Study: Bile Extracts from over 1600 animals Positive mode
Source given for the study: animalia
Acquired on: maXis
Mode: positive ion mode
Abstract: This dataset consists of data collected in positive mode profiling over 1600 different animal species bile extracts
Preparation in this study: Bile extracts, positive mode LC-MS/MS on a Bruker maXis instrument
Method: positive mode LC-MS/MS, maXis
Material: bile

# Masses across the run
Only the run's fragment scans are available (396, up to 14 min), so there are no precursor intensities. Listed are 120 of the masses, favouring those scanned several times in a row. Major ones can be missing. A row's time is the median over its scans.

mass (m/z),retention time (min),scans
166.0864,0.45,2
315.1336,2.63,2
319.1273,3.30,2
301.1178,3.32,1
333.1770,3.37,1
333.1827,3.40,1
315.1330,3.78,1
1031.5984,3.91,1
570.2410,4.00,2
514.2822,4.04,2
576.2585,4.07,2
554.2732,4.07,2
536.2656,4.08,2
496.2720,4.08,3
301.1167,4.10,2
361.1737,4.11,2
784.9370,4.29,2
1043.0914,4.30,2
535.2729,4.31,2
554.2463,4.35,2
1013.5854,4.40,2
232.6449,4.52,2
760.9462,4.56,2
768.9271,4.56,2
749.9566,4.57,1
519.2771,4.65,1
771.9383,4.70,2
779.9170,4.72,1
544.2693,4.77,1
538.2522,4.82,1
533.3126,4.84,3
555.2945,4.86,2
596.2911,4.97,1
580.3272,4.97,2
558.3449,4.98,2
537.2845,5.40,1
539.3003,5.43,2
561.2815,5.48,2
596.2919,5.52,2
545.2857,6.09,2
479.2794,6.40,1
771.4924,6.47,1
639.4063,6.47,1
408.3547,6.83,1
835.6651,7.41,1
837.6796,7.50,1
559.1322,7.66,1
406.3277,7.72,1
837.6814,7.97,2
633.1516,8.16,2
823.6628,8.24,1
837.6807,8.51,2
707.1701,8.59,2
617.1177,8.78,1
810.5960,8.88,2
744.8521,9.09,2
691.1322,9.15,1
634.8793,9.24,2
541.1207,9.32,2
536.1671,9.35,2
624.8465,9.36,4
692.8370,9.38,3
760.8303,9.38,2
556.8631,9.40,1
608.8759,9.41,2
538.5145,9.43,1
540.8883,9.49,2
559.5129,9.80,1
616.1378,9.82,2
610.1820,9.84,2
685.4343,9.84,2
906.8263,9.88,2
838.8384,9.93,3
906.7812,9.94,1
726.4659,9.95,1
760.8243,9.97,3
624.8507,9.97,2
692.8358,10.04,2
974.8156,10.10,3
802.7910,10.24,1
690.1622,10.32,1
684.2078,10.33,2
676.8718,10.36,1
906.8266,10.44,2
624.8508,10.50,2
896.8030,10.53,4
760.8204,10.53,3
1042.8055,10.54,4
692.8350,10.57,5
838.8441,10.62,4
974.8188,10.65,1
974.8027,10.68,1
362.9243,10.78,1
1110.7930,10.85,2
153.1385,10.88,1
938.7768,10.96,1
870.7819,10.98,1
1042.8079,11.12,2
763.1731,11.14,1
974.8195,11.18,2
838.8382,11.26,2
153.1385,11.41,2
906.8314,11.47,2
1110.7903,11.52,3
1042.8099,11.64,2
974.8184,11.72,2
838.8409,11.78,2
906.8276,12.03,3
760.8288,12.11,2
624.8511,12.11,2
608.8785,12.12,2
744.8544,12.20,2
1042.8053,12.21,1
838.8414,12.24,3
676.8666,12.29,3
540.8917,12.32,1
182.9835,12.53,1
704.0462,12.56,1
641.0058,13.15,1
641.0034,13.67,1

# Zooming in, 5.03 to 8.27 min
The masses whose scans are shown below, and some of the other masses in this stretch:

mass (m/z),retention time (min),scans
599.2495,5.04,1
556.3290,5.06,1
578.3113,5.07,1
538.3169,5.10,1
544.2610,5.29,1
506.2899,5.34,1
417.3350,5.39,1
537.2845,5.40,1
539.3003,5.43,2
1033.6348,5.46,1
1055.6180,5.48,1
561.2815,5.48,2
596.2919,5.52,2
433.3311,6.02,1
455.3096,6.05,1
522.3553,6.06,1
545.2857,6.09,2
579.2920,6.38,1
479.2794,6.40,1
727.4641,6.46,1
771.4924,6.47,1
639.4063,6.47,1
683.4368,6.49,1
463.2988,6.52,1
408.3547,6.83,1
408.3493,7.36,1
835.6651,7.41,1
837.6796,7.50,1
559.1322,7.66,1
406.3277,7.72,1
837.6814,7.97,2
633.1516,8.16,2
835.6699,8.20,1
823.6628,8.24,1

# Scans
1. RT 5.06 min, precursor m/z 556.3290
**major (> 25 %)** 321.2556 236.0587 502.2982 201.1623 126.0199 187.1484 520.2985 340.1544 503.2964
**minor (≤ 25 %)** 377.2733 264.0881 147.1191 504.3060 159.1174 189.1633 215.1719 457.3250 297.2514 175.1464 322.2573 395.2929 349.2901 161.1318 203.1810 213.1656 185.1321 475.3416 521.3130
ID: Likely formula C29H49NO7S ([M+H]+, ion C29H50NO7S+). Confidence 0.81. Class: Steroids and steroid derivatives.
Ranked candidates for C29H49NO7S [M+H]+: 0.23 CC(C(=O)CCC(C)C1CCC2C3C(O)CC4CC(O)CCC4(C)C3CCC12C)C(=O)NCCS(=O)(=O)O (in silico); 0.77 other
Annotated peaks: 126.0199 C5H4NO3+; 147.1191 C8H19S+; 159.1174 C12H15+; 161.1318 C12H17+; 175.1464 C13H19+; 185.1321 C14H17+; 187.1484 C14H19+; 189.1633 C14H21+; 201.1623 C15H21+; 213.1656 C13H25S+; 236.0587 C8H14NO5S+; 377.2733 C20H41O4S+; 395.2929 C27H39O2+; 475.3416 C29H47O5+; 502.2982 C29H44NO4S+

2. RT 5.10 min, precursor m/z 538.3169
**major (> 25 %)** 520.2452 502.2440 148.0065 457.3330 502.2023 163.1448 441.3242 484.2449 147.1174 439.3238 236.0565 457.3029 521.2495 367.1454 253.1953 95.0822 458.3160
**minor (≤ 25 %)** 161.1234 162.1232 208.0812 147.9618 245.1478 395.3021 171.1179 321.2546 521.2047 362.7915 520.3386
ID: Ion formula probably C29H48NO6S+. This scan alone may not settle the call.

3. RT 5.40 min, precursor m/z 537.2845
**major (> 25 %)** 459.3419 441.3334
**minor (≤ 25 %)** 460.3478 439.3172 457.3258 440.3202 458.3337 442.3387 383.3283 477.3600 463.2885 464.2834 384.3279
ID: Likely formula C27H46O7S ([M+Na]+, ion C27H46NaO7S+). Much of the strong signal is not assigned to this ion.

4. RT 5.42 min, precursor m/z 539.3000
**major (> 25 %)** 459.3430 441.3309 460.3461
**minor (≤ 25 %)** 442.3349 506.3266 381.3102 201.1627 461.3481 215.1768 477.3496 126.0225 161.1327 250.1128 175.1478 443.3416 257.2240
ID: Likely formula C27H48O7S ([M+Na]+, ion C27H48NaO7S+). Confidence 0.85. Class: Steroids and steroid derivatives.
Annotated peaks: 381.3102 C25H42NaO+; 441.3309 C27H46NaO3+; 459.3430 C27H48NaO4+

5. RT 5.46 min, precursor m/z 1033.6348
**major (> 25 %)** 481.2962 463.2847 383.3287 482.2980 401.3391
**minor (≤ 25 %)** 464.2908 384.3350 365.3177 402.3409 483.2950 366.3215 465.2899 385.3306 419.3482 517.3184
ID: Ion formula probably C54H97O14S2+. Confidence 0.83. Class: Steroids and steroid derivatives.
Annotated peaks: 365.3177 C27H41+; 383.3287 C27H43O+; 401.3391 C27H45O2+

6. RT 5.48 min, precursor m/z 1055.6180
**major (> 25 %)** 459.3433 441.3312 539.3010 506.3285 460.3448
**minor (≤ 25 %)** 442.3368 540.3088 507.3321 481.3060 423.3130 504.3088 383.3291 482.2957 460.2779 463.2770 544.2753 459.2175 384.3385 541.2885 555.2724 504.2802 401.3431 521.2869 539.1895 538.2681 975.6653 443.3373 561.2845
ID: Comes out with scan 4, and together they fit one molecule, C27H48O7S, as [M+Na]+ there and [2M+Na]+ here. So this ion is probably C54H96NaO14S2+.
Annotated peaks: 441.3312 C27H46NaO3+

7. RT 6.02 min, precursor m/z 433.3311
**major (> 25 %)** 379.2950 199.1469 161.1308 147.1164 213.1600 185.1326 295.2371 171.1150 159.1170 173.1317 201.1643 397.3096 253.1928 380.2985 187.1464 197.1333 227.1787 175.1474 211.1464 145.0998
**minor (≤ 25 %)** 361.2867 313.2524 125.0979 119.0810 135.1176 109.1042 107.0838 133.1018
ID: Composition C27H45O4+; not identified further. Confidence 1.00. Class: Steroids and steroid derivatives.
Annotated peaks: 107.0838 C8H11+; 133.1018 C10H13+; 135.1176 C10H15+; 145.0998 C11H13+; 147.1164 C11H15+; 159.1170 C12H15+; 161.1308 C12H17+; 171.1150 C13H15+; 173.1317 C13H17+; 175.1474 C13H19+; 185.1326 C14H17+; 187.1464 C14H19+; 197.1333 C15H17+; 199.1469 C15H19+; 201.1643 C15H21+; 211.1464 C16H19+; 227.1787 C17H23+; 313.2524 C22H33O+; 361.2867 C27H37+; 397.3096 C27H41O2+

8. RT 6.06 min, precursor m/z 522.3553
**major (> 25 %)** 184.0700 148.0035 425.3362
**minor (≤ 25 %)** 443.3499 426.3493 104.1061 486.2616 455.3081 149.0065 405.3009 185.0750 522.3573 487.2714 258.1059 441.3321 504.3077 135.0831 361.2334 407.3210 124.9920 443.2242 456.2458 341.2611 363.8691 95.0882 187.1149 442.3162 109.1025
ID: Composition C26H53NO7P+; not identified further.

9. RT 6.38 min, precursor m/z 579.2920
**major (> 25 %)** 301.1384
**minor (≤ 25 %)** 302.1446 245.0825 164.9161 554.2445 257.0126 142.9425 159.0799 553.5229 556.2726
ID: Ion formula probably C32H44NaO8+. This scan alone may not settle the call. Confidence 0.75.
Annotated peaks: 159.0799 C11H11O+; 245.0825 C14H13O4+; 301.1384 C16H22NaO4+

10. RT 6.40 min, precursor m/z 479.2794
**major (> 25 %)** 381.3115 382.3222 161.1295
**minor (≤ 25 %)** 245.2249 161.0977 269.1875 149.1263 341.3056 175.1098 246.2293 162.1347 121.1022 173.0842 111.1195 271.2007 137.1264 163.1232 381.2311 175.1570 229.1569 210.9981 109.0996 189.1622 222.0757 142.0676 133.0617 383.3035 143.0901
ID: Fragments with one fitting formula: 121.1022 C9H13+.

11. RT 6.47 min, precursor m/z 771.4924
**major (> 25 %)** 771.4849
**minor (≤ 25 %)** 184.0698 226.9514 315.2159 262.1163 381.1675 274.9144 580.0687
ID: Tentatively the lipid PS 34:5 (C40H68NO10P, [M+NH4]+). Confidence 0.68.
Annotated peaks: 315.2159 C17H31O5+; 771.4849 C40H72N2O10P+ (precursor)

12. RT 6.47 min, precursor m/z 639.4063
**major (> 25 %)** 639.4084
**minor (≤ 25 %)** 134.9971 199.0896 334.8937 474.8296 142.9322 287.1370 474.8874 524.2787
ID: Ion formula probably C33H60NaO10+. This scan alone may not settle the call.

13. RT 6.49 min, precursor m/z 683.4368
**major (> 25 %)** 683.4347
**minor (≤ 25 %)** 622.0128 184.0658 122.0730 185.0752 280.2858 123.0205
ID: Composition C35H64NaO11+; not identified further. This ion alone may not settle the call.

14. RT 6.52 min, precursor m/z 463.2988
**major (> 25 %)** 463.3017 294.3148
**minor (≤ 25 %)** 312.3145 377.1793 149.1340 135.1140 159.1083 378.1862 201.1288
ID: Composition C25H44NaO6+; not identified further. This ion alone may not settle the call.

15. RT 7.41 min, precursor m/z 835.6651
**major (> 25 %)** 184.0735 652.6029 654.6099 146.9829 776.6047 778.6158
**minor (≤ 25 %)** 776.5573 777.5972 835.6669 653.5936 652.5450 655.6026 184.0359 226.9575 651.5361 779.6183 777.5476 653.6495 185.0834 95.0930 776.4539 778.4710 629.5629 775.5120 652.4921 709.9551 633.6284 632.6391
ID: Likely formula C49H91N2O6P ([M+H]+, ion C49H92N2O6P+). Confidence 0.76. Class: Sphingolipids.
Annotated peaks: 146.9829 C4H4O4P+; 184.0359 C4H11NO5P+; 184.0735 C5H15NO4P+; 652.6029 C44H78NO2+; 778.6158 C46H85NO6P+; 835.6669 C49H92N2O6P+ (precursor)

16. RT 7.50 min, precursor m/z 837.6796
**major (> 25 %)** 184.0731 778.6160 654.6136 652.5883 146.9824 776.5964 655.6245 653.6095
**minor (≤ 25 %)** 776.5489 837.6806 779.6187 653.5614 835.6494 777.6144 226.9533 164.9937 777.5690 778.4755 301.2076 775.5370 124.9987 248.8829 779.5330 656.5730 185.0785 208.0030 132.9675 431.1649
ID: Ion formula probably C47H95N2NaO6P+. Confidence 0.61. Class: Sphingolipids.
Annotated peaks: 132.9675 C3H2O4P+; 777.6144 C45H87NaO6P+; 837.6806 C47H95N2NaO6P+ (precursor)

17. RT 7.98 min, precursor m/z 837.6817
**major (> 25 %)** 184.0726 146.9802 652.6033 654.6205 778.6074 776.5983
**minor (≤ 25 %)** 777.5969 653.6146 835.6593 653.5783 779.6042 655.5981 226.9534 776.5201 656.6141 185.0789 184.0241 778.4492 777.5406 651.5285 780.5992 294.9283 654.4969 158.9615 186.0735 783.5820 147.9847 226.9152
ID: Likely the lipid SM 44:4;O2 (C49H93N2O6P, [M+H]+). This scan alone may not settle the call. Confidence 0.71.
Annotated peaks: 184.0726 C5H15NO4P+; 652.6033 C44H78NO2+; 654.6205 C44H80NO2+; 778.6074 C46H85NO6P+; 779.6042 C45H84N2O6P+

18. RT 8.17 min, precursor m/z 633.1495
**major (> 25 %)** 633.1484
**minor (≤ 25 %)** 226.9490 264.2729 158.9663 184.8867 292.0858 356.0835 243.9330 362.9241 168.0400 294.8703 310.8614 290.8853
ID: Reads as siloxane background ion. This scan alone may not settle the call. Confidence 0.93.

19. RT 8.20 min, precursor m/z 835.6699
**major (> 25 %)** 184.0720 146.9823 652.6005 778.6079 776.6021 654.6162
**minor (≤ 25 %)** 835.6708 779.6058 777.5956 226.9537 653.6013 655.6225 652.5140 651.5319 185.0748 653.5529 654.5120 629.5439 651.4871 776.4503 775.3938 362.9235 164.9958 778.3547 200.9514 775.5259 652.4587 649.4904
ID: Ion formula probably C47H93N2NaO6P+. Confidence 0.60.
Annotated peaks: 146.9823 C2H5NaO4P+; 651.4871 C35H69N2NaO5P+; 778.6079 C44H86NNaO6P+; 779.6058 C43H85N2NaO6P+; 835.6708 C47H93N2NaO6P+ (precursor)

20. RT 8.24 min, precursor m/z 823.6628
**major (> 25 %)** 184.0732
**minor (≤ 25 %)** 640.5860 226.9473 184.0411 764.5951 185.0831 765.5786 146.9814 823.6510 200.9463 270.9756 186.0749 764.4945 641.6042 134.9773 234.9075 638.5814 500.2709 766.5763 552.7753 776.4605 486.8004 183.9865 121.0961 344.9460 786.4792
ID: Likely the lipid SM 43:4;O2 (C48H91N2O6P, [M+H]+). This scan alone may not settle the call. Confidence 0.80.
Annotated peaks: 184.0732 C5H15NO4P+; 764.5951 C45H83NO6P+

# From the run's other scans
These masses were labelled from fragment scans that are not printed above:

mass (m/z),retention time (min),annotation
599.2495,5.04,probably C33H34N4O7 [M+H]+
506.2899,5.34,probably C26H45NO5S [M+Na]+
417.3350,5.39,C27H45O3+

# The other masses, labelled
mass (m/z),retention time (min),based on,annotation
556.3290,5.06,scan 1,probably C29H49NO7S [M+H]+
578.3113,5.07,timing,probably [M+Na]+ of the molecule that gives 556.3290 (C29H49NO7S)
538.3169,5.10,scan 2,tentatively C29H48NO6S+
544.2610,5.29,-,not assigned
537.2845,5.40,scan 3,probably C27H46O7S [M+Na]+ (the spectrum may be mixed)
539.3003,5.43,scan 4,probably C27H48O7S [M+Na]+
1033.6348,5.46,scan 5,tentatively C54H97O14S2+
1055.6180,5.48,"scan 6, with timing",probably [2M+Na]+ of the molecule that gives 539.3003 (C27H48O7S)
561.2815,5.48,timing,probably [M+2Na-H]+ of the molecule that gives 539.3003 (C27H48O7S)
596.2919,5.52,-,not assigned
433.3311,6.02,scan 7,C27H45O4+
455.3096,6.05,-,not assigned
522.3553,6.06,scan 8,probably C26H53NO7P+
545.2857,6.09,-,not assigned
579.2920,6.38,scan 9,tentatively C32H44NaO8+
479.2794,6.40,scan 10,not assigned
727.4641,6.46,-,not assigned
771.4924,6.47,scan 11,"tentatively PS 34:5, C40H68NO10P [M+NH4]+"
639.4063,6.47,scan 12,tentatively C33H60NaO10+
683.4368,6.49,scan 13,probably C35H64NaO11+
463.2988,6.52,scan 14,probably C25H44NaO6+
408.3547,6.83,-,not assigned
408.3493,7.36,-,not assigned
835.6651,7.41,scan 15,probably C49H91N2O6P [M+H]+
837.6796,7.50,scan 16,tentatively C47H95N2NaO6P+
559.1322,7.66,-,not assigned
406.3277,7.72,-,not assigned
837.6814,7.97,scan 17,"likely SM 44:4;O2, C49H93N2O6P [M+H]+"
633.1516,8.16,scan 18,probably a siloxane background ion
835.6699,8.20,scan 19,tentatively C47H93N2NaO6P+
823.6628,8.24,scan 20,"likely SM 43:4;O2, C48H91N2O6P [M+H]+"

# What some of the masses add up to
- At 5.06 min, 2 masses probably come from one molecule, C29H49NO7S: 556.3290 [M+H]+ and 578.3113 [M+Na]+.
- At 5.43 min, 3 masses probably come from one molecule, C27H48O7S: 539.3003 [M+Na]+, 561.2815 [M+2Na-H]+ and 1055.6180 [2M+Na]+.